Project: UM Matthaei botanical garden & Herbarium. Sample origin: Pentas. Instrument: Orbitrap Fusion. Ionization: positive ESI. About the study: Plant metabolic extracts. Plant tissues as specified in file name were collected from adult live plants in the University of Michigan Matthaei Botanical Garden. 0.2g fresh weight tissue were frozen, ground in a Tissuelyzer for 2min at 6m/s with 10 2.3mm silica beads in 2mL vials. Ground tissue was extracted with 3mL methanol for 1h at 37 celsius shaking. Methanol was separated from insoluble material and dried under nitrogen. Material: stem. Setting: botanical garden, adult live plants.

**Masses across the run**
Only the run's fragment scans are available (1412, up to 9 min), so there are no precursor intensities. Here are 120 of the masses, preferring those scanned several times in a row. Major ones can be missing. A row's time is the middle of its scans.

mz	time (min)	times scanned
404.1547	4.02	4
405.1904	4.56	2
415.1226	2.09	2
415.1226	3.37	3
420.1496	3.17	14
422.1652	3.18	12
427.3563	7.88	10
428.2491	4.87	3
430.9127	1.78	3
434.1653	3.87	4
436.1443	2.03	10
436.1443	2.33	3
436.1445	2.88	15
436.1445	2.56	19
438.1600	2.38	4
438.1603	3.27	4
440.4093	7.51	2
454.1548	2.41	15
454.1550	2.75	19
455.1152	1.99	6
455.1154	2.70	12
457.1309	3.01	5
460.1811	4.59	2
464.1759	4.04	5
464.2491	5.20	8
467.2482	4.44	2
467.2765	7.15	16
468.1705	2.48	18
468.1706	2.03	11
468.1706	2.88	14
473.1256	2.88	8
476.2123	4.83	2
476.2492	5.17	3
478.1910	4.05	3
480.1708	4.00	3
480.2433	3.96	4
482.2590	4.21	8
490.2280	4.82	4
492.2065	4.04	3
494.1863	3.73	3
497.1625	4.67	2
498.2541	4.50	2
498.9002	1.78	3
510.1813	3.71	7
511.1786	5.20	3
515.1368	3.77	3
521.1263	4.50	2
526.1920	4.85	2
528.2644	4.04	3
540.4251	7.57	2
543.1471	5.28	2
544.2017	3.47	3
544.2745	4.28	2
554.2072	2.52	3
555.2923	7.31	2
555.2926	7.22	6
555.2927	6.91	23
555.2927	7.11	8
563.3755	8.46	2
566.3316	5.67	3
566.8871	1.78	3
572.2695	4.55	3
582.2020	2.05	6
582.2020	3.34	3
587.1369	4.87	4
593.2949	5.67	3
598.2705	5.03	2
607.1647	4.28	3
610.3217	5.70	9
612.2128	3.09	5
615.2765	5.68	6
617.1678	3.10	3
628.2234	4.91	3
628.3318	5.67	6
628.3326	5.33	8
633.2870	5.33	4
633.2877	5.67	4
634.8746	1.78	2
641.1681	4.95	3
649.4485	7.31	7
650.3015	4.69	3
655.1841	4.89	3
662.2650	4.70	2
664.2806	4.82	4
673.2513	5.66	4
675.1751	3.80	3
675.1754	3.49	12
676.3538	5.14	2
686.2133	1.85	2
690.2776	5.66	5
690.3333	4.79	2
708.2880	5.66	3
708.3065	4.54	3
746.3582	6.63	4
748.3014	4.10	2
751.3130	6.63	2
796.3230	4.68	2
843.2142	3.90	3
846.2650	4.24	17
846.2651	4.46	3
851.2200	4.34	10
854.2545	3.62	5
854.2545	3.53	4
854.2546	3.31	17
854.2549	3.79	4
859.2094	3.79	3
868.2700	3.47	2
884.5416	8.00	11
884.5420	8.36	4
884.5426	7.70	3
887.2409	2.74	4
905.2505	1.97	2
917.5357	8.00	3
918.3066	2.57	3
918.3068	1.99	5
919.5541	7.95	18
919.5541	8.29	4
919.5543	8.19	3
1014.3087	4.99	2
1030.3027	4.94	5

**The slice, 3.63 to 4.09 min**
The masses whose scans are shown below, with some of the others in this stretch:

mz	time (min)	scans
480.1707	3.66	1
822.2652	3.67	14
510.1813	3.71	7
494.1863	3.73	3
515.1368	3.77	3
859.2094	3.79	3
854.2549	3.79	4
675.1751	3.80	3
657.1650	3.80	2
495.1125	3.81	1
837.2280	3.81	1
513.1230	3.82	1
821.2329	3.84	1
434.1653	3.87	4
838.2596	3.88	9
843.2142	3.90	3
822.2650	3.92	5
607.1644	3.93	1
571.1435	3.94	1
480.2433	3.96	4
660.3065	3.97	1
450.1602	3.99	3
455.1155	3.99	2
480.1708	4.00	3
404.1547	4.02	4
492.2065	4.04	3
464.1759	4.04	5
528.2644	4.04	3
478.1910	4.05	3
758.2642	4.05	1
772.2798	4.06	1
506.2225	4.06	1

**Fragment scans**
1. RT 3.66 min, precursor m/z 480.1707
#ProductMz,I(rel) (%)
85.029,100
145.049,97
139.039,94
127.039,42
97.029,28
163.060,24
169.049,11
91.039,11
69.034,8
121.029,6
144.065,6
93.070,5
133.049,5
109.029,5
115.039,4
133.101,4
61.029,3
Level 3: related to the [M+NH4]+ ion of Orcinol gentiobioside, Cc1cc(O)cc(OC2OC(COC3OC(CO)C(O)C(O)C3O)C(O)C(O)C2O)c1, with +O -H2 (+13.9793 Da). So [M+NH4]+ of C19H26O13. Reads as CH2 oxidized to a carbonyl. The scaffold is a hypothesis.
Peak formulas, by exact mass: 61.029 C2H5O2+; 69.034 C4H5O+; 85.029 C4H5O2+; 97.029 C5H5O2+; 109.029 C6H5O2+; 121.029 C7H5O2+; 127.039 C6H7O3+; 139.039 C7H7O3+; 145.049 C6H9O4+; 163.060 C6H11O5+

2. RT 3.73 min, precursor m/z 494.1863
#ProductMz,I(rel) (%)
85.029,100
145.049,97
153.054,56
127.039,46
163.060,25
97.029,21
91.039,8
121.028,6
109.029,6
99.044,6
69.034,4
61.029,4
C20H32NO13+; most likely C20H28O13 as [M+NH4]+. No structure assigned.
Peak formulas, by exact mass: 69.034 C4H5O+; 85.029 C4H5O2+; 91.039 C3H7O3+; 97.029 C5H5O2+; 99.044 C5H7O2+; 109.029 C6H5O2+; 121.028 C7H5O2+; 127.039 C6H7O3+; 145.049 C6H9O4+; 153.054 C8H9O3+; 163.060 C6H11O5+
Possible structures for C20H28O13 [M+NH4]+ (probability): COC(=O)c1ccc(OC2OC(CO)C(O)C(O)C2OC2OC(CO)C(O)C(O)C2O)cc1 9%; COC(=O)c1ccc(OC2OC(CO)C(OC3OC(CO)C(O)C(O)C3O)C(O)C2O)cc1 7%; COC(=O)c1ccccc1OC1OC(COC2OC(CO)C(O)C(O)C2O)C(O)C(O)C1O (in silico) 7%; COC(=O)c1ccccc1OC1OC(CO)C(O)C(O)C1OC1OC(CO)C(O)C(O)C1O 4%; COC(=O)c1ccccc1OC1OC(CO)C(OC2OC(CO)C(O)C(O)C2O)C(O)C1O 3%; other 70%

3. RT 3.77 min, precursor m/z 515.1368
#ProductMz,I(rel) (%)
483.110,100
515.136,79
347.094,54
Tentative composition C20H28NaO14+.
Peak formulas, by exact mass: 347.094 C12H20NaO10+; 483.110 C19H24NaO13+ (loss of CH4O); 515.136 C20H28NaO14+ (precursor)

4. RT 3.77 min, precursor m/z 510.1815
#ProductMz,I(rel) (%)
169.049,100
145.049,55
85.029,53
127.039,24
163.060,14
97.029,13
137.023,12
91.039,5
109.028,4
The ion is C20H32NO14+.
Peak formulas, by exact mass: 85.029 C4H5O2+; 91.039 C3H7O3+; 97.029 C5H5O2+; 127.039 C6H7O3+; 137.023 C7H5O3+; 145.049 C6H9O4+; 163.060 C6H11O5+; 169.049 C8H9O4+

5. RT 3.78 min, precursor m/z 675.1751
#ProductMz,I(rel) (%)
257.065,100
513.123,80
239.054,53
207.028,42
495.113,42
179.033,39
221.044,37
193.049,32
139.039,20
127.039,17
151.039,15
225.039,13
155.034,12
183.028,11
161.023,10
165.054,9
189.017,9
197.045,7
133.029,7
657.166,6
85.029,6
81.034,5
Tentative composition C28H35O19+. Another ion of the same compound would help confirm this.
Peak formulas, by exact mass: 81.034 C5H5O+; 85.029 C4H5O2+; 127.039 C6H7O3+; 133.029 C8H5O2+; 139.039 C7H7O3+; 151.039 C8H7O3+; 155.034 C7H7O4+; 161.023 C9H5O3+; 165.054 C9H9O3+; 179.033 C9H7O4+; 183.028 C8H7O5+; 193.049 C10H9O4+; 197.045 C9H9O5+; 207.028 C10H7O5+; 221.044 C11H9O5+; 225.039 C10H9O6+; 239.054 C11H11O6+; 257.065 C11H13O7+; 495.113 C22H23O13+; 513.123 C22H25O14+; 657.166 C28H33O18+ (loss of H2O)

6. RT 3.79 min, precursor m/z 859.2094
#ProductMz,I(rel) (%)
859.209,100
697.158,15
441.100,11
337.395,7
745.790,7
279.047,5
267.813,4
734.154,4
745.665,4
The ion is C34H44NaO24+. Another ion of the same compound would help confirm this.
Peak formulas, by exact mass: 279.047 C11H12NaO7+; 441.100 C17H22NaO12+; 697.158 C28H34NaO19+; 734.154 C29H34O22+•; 859.209 C34H44NaO24+ (precursor)

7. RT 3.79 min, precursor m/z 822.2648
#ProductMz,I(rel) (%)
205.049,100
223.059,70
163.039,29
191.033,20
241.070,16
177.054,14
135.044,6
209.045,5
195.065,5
C34H48NO22+; most likely C34H44O22 as [M+NH4]+. No structure assigned.
Peak formulas, by exact mass: 135.044 C8H7O2+; 163.039 C9H7O3+; 177.054 C10H9O3+; 191.033 C10H7O4+; 195.065 C10H11O4+; 205.049 C11H9O4+; 209.045 C10H9O5+; 223.059 C11H11O5+; 241.070 C11H13O6+

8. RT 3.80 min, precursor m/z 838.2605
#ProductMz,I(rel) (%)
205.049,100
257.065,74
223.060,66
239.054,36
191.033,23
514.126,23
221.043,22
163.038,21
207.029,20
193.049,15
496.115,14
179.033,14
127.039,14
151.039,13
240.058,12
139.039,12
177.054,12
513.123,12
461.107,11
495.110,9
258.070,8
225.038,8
The ion is C34H48NO23+.
Peak formulas, by exact mass: 127.039 C6H7O3+; 139.039 C7H7O3+; 151.039 C8H7O3+; 163.038 C9H7O3+; 177.054 C10H9O3+; 179.033 C9H7O4+; 191.033 C10H7O4+; 193.049 C10H9O4+; 205.049 C11H9O4+; 207.029 C10H7O5+; 221.043 C11H9O5+; 223.060 C11H11O5+; 239.054 C11H11O6+; 257.065 C11H13O7+; 461.107 C22H21O11+; 495.110 C22H23O13+; 496.115 C14H26NO18+; 513.123 C22H25O14+; 514.126 C14H28NO19+

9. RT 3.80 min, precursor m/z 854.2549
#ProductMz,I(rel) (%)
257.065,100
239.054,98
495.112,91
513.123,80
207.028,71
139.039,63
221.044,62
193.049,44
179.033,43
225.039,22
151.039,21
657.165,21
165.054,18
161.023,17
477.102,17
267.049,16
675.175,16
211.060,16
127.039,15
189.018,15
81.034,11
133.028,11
C34H48NO24+; most likely C34H44O24 as [M+NH4]+. No structure assigned. Likely class: Organooxygen compounds.
Peak formulas, by exact mass: 81.034 C5H5O+; 127.039 C6H7O3+; 133.028 C8H5O2+; 139.039 C7H7O3+; 151.039 C8H7O3+; 161.023 C9H5O3+; 165.054 C9H9O3+; 179.033 C9H7O4+; 193.049 C10H9O4+; 207.028 C10H7O5+; 211.060 C10H11O5+; 221.044 C11H9O5+; 225.039 C10H9O6+; 239.054 C11H11O6+; 257.065 C11H13O7+; 267.049 C12H11O7+; 477.102 C22H21O12+; 495.112 C22H23O13+; 513.123 C22H25O14+; 657.165 C28H33O18+; 675.175 C28H35O19+
Possible structures for C34H44O24 [M+NH4]+ (probability): COC(=O)C1=COC(OC2OC(CO)C(O)C(O)C2O)C2C1C1OC1C2(O)C(O)OC=C1C2OC2C2(O)C(C(=O)OC)=COC(OC3OC(CO)C(O)C(O)C3O)C12 (in silico) 11%; other 89%

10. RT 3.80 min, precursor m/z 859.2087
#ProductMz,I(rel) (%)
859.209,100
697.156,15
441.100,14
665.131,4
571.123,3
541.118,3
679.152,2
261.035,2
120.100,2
Comes out with scan 9, and together they fit one molecule, C34H44O24, as [M+NH4]+ there and [M+Na]+ here. So this ion is probably C34H44NaO24+.
Peak formulas, by exact mass: 541.118 C23H25O15+; 665.131 C27H30NaO18+; 679.152 C21H36NaO23+; 697.156 C28H34NaO19+; 859.209 C34H44NaO24+ (precursor)

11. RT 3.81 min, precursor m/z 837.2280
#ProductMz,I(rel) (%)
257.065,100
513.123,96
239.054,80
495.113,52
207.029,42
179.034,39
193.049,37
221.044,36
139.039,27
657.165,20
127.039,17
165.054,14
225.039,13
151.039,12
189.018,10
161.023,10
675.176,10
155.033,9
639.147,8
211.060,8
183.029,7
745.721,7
Comes out with scan 9, and the two masses fit one molecule, C34H44O24, as [M+NH4]+ there and [M+H]+ here. That would make the ion C34H45O24+.
Peak formulas, by exact mass: 127.039 C6H7O3+; 139.039 C7H7O3+; 151.039 C8H7O3+; 155.033 C7H7O4+; 161.023 C9H5O3+; 165.054 C9H9O3+; 179.034 C9H7O4+; 183.029 C8H7O5+; 193.049 C10H9O4+; 207.029 C10H7O5+; 211.060 C10H11O5+; 221.044 C11H9O5+; 225.039 C10H9O6+; 239.054 C11H11O6+; 257.065 C11H13O7+; 495.113 C22H23O13+; 513.123 C22H25O14+; 657.165 C28H33O18+; 675.176 C28H35O19+

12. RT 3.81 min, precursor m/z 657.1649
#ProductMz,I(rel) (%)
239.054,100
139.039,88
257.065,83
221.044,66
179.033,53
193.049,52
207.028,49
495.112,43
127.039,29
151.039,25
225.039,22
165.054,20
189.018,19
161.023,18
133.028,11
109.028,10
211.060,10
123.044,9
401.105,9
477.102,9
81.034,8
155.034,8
Tentative composition C28H33O18+.
Peak formulas, by exact mass: 81.034 C5H5O+; 109.028 C6H5O2+; 123.044 C7H7O2+; 127.039 C6H7O3+; 133.028 C8H5O2+; 139.039 C7H7O3+; 151.039 C8H7O3+; 155.034 C7H7O4+; 161.023 C9H5O3+; 165.054 C9H9O3+; 179.033 C9H7O4+; 193.049 C10H9O4+; 207.028 C10H7O5+; 211.060 C10H11O5+; 221.044 C11H9O5+; 225.039 C10H9O6+; 239.054 C11H11O6+; 257.065 C11H13O7+; 477.102 C22H21O12+; 495.112 C22H23O13+

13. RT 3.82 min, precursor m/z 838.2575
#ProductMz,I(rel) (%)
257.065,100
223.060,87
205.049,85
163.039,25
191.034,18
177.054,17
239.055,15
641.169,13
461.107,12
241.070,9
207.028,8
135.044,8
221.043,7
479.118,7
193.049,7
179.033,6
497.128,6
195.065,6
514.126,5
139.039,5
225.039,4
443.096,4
C34H48NO23+; most likely C34H44O23 as [M+NH4]+. No structure assigned.
Peak formulas, by exact mass: 135.044 C8H7O2+; 139.039 C7H7O3+; 163.039 C9H7O3+; 177.054 C10H9O3+; 179.033 C9H7O4+; 191.034 C10H7O4+; 193.049 C10H9O4+; 195.065 C10H11O4+; 205.049 C11H9O4+; 207.028 C10H7O5+; 221.043 C11H9O5+; 223.060 C11H11O5+; 225.039 C10H9O6+; 239.055 C11H11O6+; 241.070 C11H13O6+; 257.065 C11H13O7+; 443.096 C22H19O10+; 461.107 C22H21O11+; 479.118 C22H23O12+; 497.128 C22H25O13+; 514.126 C14H28NO19+; 641.169 C28H33O17+
Possible structures for C34H44O23 [M+NH4]+ (probability): COC(=O)C1=COC(OC2OC(CO)C(O)C(O)C2O)C2C(=COC(O)C3(O)C4OC4C4C(C(=O)OC)=COC(OC5OC(CO)C(O)C(O)C5O)C43)C3OC3C12 24%; other 76%

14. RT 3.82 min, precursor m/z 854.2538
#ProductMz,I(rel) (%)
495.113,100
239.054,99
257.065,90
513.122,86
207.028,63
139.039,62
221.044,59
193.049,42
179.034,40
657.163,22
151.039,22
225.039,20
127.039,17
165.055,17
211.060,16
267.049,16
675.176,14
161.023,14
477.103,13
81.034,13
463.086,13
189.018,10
C34H48NO24+; most likely C34H44O24 as [M+NH4]+. No structure assigned.
Peak formulas, by exact mass: 81.034 C5H5O+; 127.039 C6H7O3+; 139.039 C7H7O3+; 151.039 C8H7O3+; 161.023 C9H5O3+; 179.034 C9H7O4+; 193.049 C10H9O4+; 207.028 C10H7O5+; 211.060 C10H11O5+; 221.044 C11H9O5+; 225.039 C10H9O6+; 239.054 C11H11O6+; 257.065 C11H13O7+; 267.049 C12H11O7+; 463.086 C21H19O12+; 477.103 C22H21O12+; 495.113 C22H23O13+; 513.122 C22H25O14+; 657.163 C28H33O18+; 675.176 C28H35O19+
Possible structures for C34H44O24 [M+NH4]+ (probability): COC(=O)C1=COC(OC2OC(CO)C(O)C(O)C2O)C2C1C1OC1C2(O)C(O)OC=C1C2OC2C2(O)C(C(=O)OC)=COC(OC3OC(CO)C(O)C(O)C3O)C12 (in silico) 11%; other 89%

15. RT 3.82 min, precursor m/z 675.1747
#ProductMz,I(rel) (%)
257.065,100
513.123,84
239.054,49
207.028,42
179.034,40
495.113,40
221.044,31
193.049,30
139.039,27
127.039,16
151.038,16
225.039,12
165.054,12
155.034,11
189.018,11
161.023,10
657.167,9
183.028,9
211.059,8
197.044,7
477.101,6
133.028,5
Tentative composition C28H35O19+. Another ion of the same compound would help confirm this.
Peak formulas, by exact mass: 127.039 C6H7O3+; 133.028 C8H5O2+; 139.039 C7H7O3+; 151.038 C8H7O3+; 155.034 C7H7O4+; 161.023 C9H5O3+; 165.054 C9H9O3+; 179.034 C9H7O4+; 183.028 C8H7O5+; 193.049 C10H9O4+; 197.044 C9H9O5+; 207.028 C10H7O5+; 211.059 C10H11O5+; 221.044 C11H9O5+; 225.039 C10H9O6+; 239.054 C11H11O6+; 257.065 C11H13O7+; 477.101 C22H21O12+; 495.113 C22H23O13+; 513.123 C22H25O14+; 657.167 C28H33O18+ (loss of H2O)

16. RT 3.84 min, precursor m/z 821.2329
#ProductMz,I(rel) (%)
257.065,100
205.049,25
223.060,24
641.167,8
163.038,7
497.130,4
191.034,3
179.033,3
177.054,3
C34H45O23+; most likely C34H44O23 as [M+H]+. No structure assigned.
Peak formulas, by exact mass: 163.038 C9H7O3+; 205.049 C11H9O4+; 223.060 C11H11O5+; 257.065 C11H13O7+; 497.130 C22H25O13+
Possible structures for C34H44O23 [M+H]+ (probability): COC(=O)C1=COC(OC2OC(CO)C(O)C(O)C2O)C2C(=COC(O)C3(O)C4OC4C4C(C(=O)OC)=COC(OC5OC(CO)C(O)C(O)C5O)C43)C3OC3C12 38%; other 62%

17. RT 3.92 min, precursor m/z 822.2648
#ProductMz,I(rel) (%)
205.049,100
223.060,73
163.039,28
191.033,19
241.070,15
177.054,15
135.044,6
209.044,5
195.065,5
C34H48NO22+; most likely C34H44O22 as [M+NH4]+. No structure assigned.
Peak formulas, by exact mass: 135.044 C8H7O2+; 163.039 C9H7O3+; 177.054 C10H9O3+; 191.033 C10H7O4+; 195.065 C10H11O4+; 205.049 C11H9O4+; 209.044 C10H9O5+; 223.060 C11H11O5+; 241.070 C11H13O6+

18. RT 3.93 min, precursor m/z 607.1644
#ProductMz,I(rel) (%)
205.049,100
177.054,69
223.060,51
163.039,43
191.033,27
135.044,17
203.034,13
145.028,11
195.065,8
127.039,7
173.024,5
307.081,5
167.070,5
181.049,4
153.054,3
The ion is C28H31O15+.
Peak formulas, by exact mass: 127.039 C6H7O3+; 135.044 C8H7O2+; 145.028 C9H5O2+; 163.039 C9H7O3+; 167.070 C9H11O3+; 177.054 C10H9O3+; 191.033 C10H7O4+; 195.065 C10H11O4+; 203.034 C11H7O4+; 205.049 C11H9O4+; 223.060 C11H11O5+; 307.081 C15H15O7+

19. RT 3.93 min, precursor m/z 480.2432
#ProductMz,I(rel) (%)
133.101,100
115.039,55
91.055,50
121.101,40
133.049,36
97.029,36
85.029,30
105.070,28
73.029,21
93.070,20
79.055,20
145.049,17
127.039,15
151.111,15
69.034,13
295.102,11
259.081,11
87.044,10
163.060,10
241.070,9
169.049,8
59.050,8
C21H38NO11+; most likely C21H34O11 as [M+NH4]+. No structure assigned. Likely class: Prenol lipids.
Peak formulas, by exact mass: 59.050 C3H7O+; 69.034 C4H5O+; 73.029 C3H5O2+; 79.055 C6H7+; 85.029 C4H5O2+; 87.044 C4H7O2+; 91.055 C7H7+; 93.070 C7H9+; 97.029 C5H5O2+; 105.070 C8H9+; 115.039 C5H7O3+; 121.101 C9H13+; 127.039 C6H7O3+; 133.049 C5H9O4+; 133.101 C10H13+; 145.049 C6H9O4+; 151.111 C10H15O+; 163.060 C6H11O5+; 169.049 C8H9O4+; 241.070 C11H13O6+; 259.081 C11H15O7+; 295.102 C11H19O9+

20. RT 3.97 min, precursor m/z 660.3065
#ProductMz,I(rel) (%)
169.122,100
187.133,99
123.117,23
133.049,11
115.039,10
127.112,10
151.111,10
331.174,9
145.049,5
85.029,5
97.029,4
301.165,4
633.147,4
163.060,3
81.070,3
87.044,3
C27H50NO17+; most likely C27H46O17 as [M+NH4]+. No structure assigned.
Peak formulas, by exact mass: 85.029 C4H5O2+; 97.029 C5H5O2+; 115.039 C5H7O3+; 123.117 C9H15+; 127.112 C8H15O+; 133.049 C5H9O4+; 145.049 C6H9O4+; 151.111 C10H15O+; 169.122 C10H17O2+; 187.133 C10H19O3+; 331.174 C16H27O7+

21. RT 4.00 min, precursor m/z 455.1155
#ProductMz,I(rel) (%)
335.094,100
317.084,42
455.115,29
C18H24NaO12+; most likely C18H24O12 as [M+Na]+. No structure assigned. Likely class: Organooxygen compounds.
Peak formulas, by exact mass: 317.084 C11H18NaO9+; 335.094 C11H20NaO10+; 455.115 C18H24NaO12+ (precursor)
Possible structures for C18H24O12 [M+Na]+ (probability): O=C(OC1OC(COC2OCC(O)C(O)C2O)C(O)C(O)C1O)c1ccccc1O (in silico) 14%; O=C(O)c1ccccc1OC1OC(COC2OCC(O)C(O)C2O)C(O)C(O)C1O (in silico) 6%; other 80%

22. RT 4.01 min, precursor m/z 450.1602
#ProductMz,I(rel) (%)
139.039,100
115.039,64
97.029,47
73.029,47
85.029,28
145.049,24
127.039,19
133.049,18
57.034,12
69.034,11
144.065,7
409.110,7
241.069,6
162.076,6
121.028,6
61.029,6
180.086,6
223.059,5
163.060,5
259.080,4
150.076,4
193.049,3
C18H28NO12+; most likely C18H24O12 as [M+NH4]+. No structure assigned. Likely class: Organooxygen compounds.
Peak formulas, by exact mass: 57.034 C3H5O+; 61.029 C2H5O2+; 69.034 C4H5O+; 73.029 C3H5O2+; 85.029 C4H5O2+; 97.029 C5H5O2+; 115.039 C5H7O3+; 121.028 C7H5O2+; 127.039 C6H7O3+; 133.049 C5H9O4+; 139.039 C7H7O3+; 145.049 C6H9O4+; 162.076 C6H12NO4+; 163.060 C6H11O5+; 180.086 C6H14NO5+; 223.059 C11H11O5+; 259.080 C11H15O7+
Possible structures for C18H24O12 [M+NH4]+ (probability): O=C(O)c1ccccc1OC1OC(COC2OCC(O)C(O)C2O)C(O)C(O)C1O (in silico) 5%; O=C(O)c1ccc(OC2OC(COC3OCC(O)C(O)C3O)C(O)C(O)C2O)cc1 (in silico) 4%; O=C(OC1OC(COC2OCC(O)C(O)C2O)C(O)C(O)C1O)c1ccc(O)cc1 (in silico) 3%; O=C(OC1OC(COC2OCC(O)C(O)C2O)C(O)C(O)C1O)c1ccccc1O (in silico) 3%; other 85%

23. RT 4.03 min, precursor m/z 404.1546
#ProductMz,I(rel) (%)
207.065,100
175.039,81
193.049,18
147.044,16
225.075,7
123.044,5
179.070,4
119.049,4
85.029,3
C17H26NO10+; most likely C17H22O10 as [M+NH4]+. No structure assigned. Likely class: Organooxygen compounds.
Peak formulas, by exact mass: 119.049 C8H7O+; 123.044 C7H7O2+; 147.044 C9H7O2+; 175.039 C10H7O3+; 179.070 C10H11O3+; 193.049 C10H9O4+; 207.065 C11H11O4+; 225.075 C11H13O5+
Possible structures for C17H22O10 [M+NH4]+ (probability): Sinapic acid O-glucoside, COc1cc(C=CC(=O)O)cc(OC)c1OC1OC(CO)C(O)C(O)C1O 44%; Sinapoylhexoside, COc1cc(C=CC(=O)OC2OC(CO)C(O)C(O)C2O)cc(OC)c1O 40%; other 16%

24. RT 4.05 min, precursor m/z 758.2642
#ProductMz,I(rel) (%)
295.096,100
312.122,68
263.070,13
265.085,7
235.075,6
Candidate ion formulas, none certain: C37H44NO16+ 0.74. If right, neutral C37H40O16, [M+NH4]+. If C37H44NO16+: fragment formulas: 312.122 C18H18NO4+, 295.096 C18H15O4+, 265.085 C17H13O3+, 263.070 C17H11O3+, 235.075 C16H11O2+. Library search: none.

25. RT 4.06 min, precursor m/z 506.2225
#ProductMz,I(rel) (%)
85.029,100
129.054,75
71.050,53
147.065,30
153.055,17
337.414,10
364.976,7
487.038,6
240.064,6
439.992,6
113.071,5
Tentatively C=CCc1cc(OC)c(O)c(OC2OC(COC3OC(C)C(O)C(O)C3O)C(O)C(O)C2O)c1 or a related isomer (C22H32O12, [M+NH4]+). Likely class: Organooxygen compounds.
Peak formulas, by exact mass: 71.050 C4H7O+; 85.029 C4H5O2+; 129.054 C6H9O3+; 147.065 C6H11O4+; 153.055 C8H9O3+
Possible structures for C22H32O12 [M+NH4]+ (probability): C=CCc1cc(OC)c(O)c(OC2OC(COC3OC(C)C(O)C(O)C3O)C(O)C(O)C2O)c1 16%; COc1cc(C=CCO)ccc1OC1OC(COC2OC(C)C(O)C(O)C2O)C(O)C(O)C1O 3%; other 81%

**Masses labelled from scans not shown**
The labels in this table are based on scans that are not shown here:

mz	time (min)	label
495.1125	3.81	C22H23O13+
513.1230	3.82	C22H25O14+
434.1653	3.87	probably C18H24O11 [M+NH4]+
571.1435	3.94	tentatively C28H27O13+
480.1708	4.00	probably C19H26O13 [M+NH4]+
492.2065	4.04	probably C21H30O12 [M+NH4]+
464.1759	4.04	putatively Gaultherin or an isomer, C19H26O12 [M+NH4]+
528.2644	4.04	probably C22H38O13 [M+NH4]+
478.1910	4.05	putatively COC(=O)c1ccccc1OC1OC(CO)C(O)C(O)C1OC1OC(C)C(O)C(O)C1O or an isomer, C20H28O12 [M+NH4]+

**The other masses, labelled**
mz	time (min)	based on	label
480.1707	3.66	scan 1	probably C19H26O13 [M+NH4]+
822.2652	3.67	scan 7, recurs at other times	probably C34H44O22 [M+NH4]+ (perhaps background, or a peak's tail)
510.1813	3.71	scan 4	C20H32NO14+
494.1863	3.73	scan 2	probably C20H28O13 [M+NH4]+
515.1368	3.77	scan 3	tentatively C20H28NaO14+
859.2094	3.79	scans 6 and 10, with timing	probably [M+Na]+ of the molecule that gives 837.2280 (C34H44O24)
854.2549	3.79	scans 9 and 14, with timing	probably [M+NH4]+ of the molecule that gives 837.2280 (C34H44O24)
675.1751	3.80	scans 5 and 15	tentatively C28H35O19+
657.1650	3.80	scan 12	tentatively C28H33O18+
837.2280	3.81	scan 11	probably C34H44O24 [M+H]+
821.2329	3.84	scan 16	probably C34H44O23 [M+H]+
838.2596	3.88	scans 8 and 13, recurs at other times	probably C34H44O23 [M+NH4]+ (perhaps background, or a peak's tail)
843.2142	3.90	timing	probably [M+Na]+ of the molecule that gives 821.2329 (C34H44O23)
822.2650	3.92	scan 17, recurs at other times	probably C34H44O22 [M+NH4]+ (perhaps background, or a peak's tail)
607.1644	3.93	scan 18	C28H31O15+
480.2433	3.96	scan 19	probably C21H34O11 [M+NH4]+
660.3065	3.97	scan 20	probably C27H46O17 [M+NH4]+
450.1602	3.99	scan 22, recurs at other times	probably C18H24O12 [M+NH4]+ (perhaps background, or a peak's tail)
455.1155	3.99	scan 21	probably C18H24O12 [M+Na]+
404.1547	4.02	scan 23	probably C17H22O10 [M+NH4]+
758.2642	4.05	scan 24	unknown
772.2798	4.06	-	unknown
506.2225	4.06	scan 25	tentatively C=CCc1cc(OC)c(O)c(OC2OC(COC3OC(C)C(O)C(O)C3O)C(O)C(O)C2O)c1 or an isomer, C22H32O12 [M+NH4]+

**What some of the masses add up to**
- At 3.81 min, 3 masses probably come from one molecule, C34H44O24: 837.2280 [M+H]+, 859.2094 [M+Na]+ and 854.2549 [M+NH4]+.
- At 3.84 min, 2 masses probably come from one molecule, C34H44O23: 821.2329 [M+H]+ and 843.2142 [M+Na]+.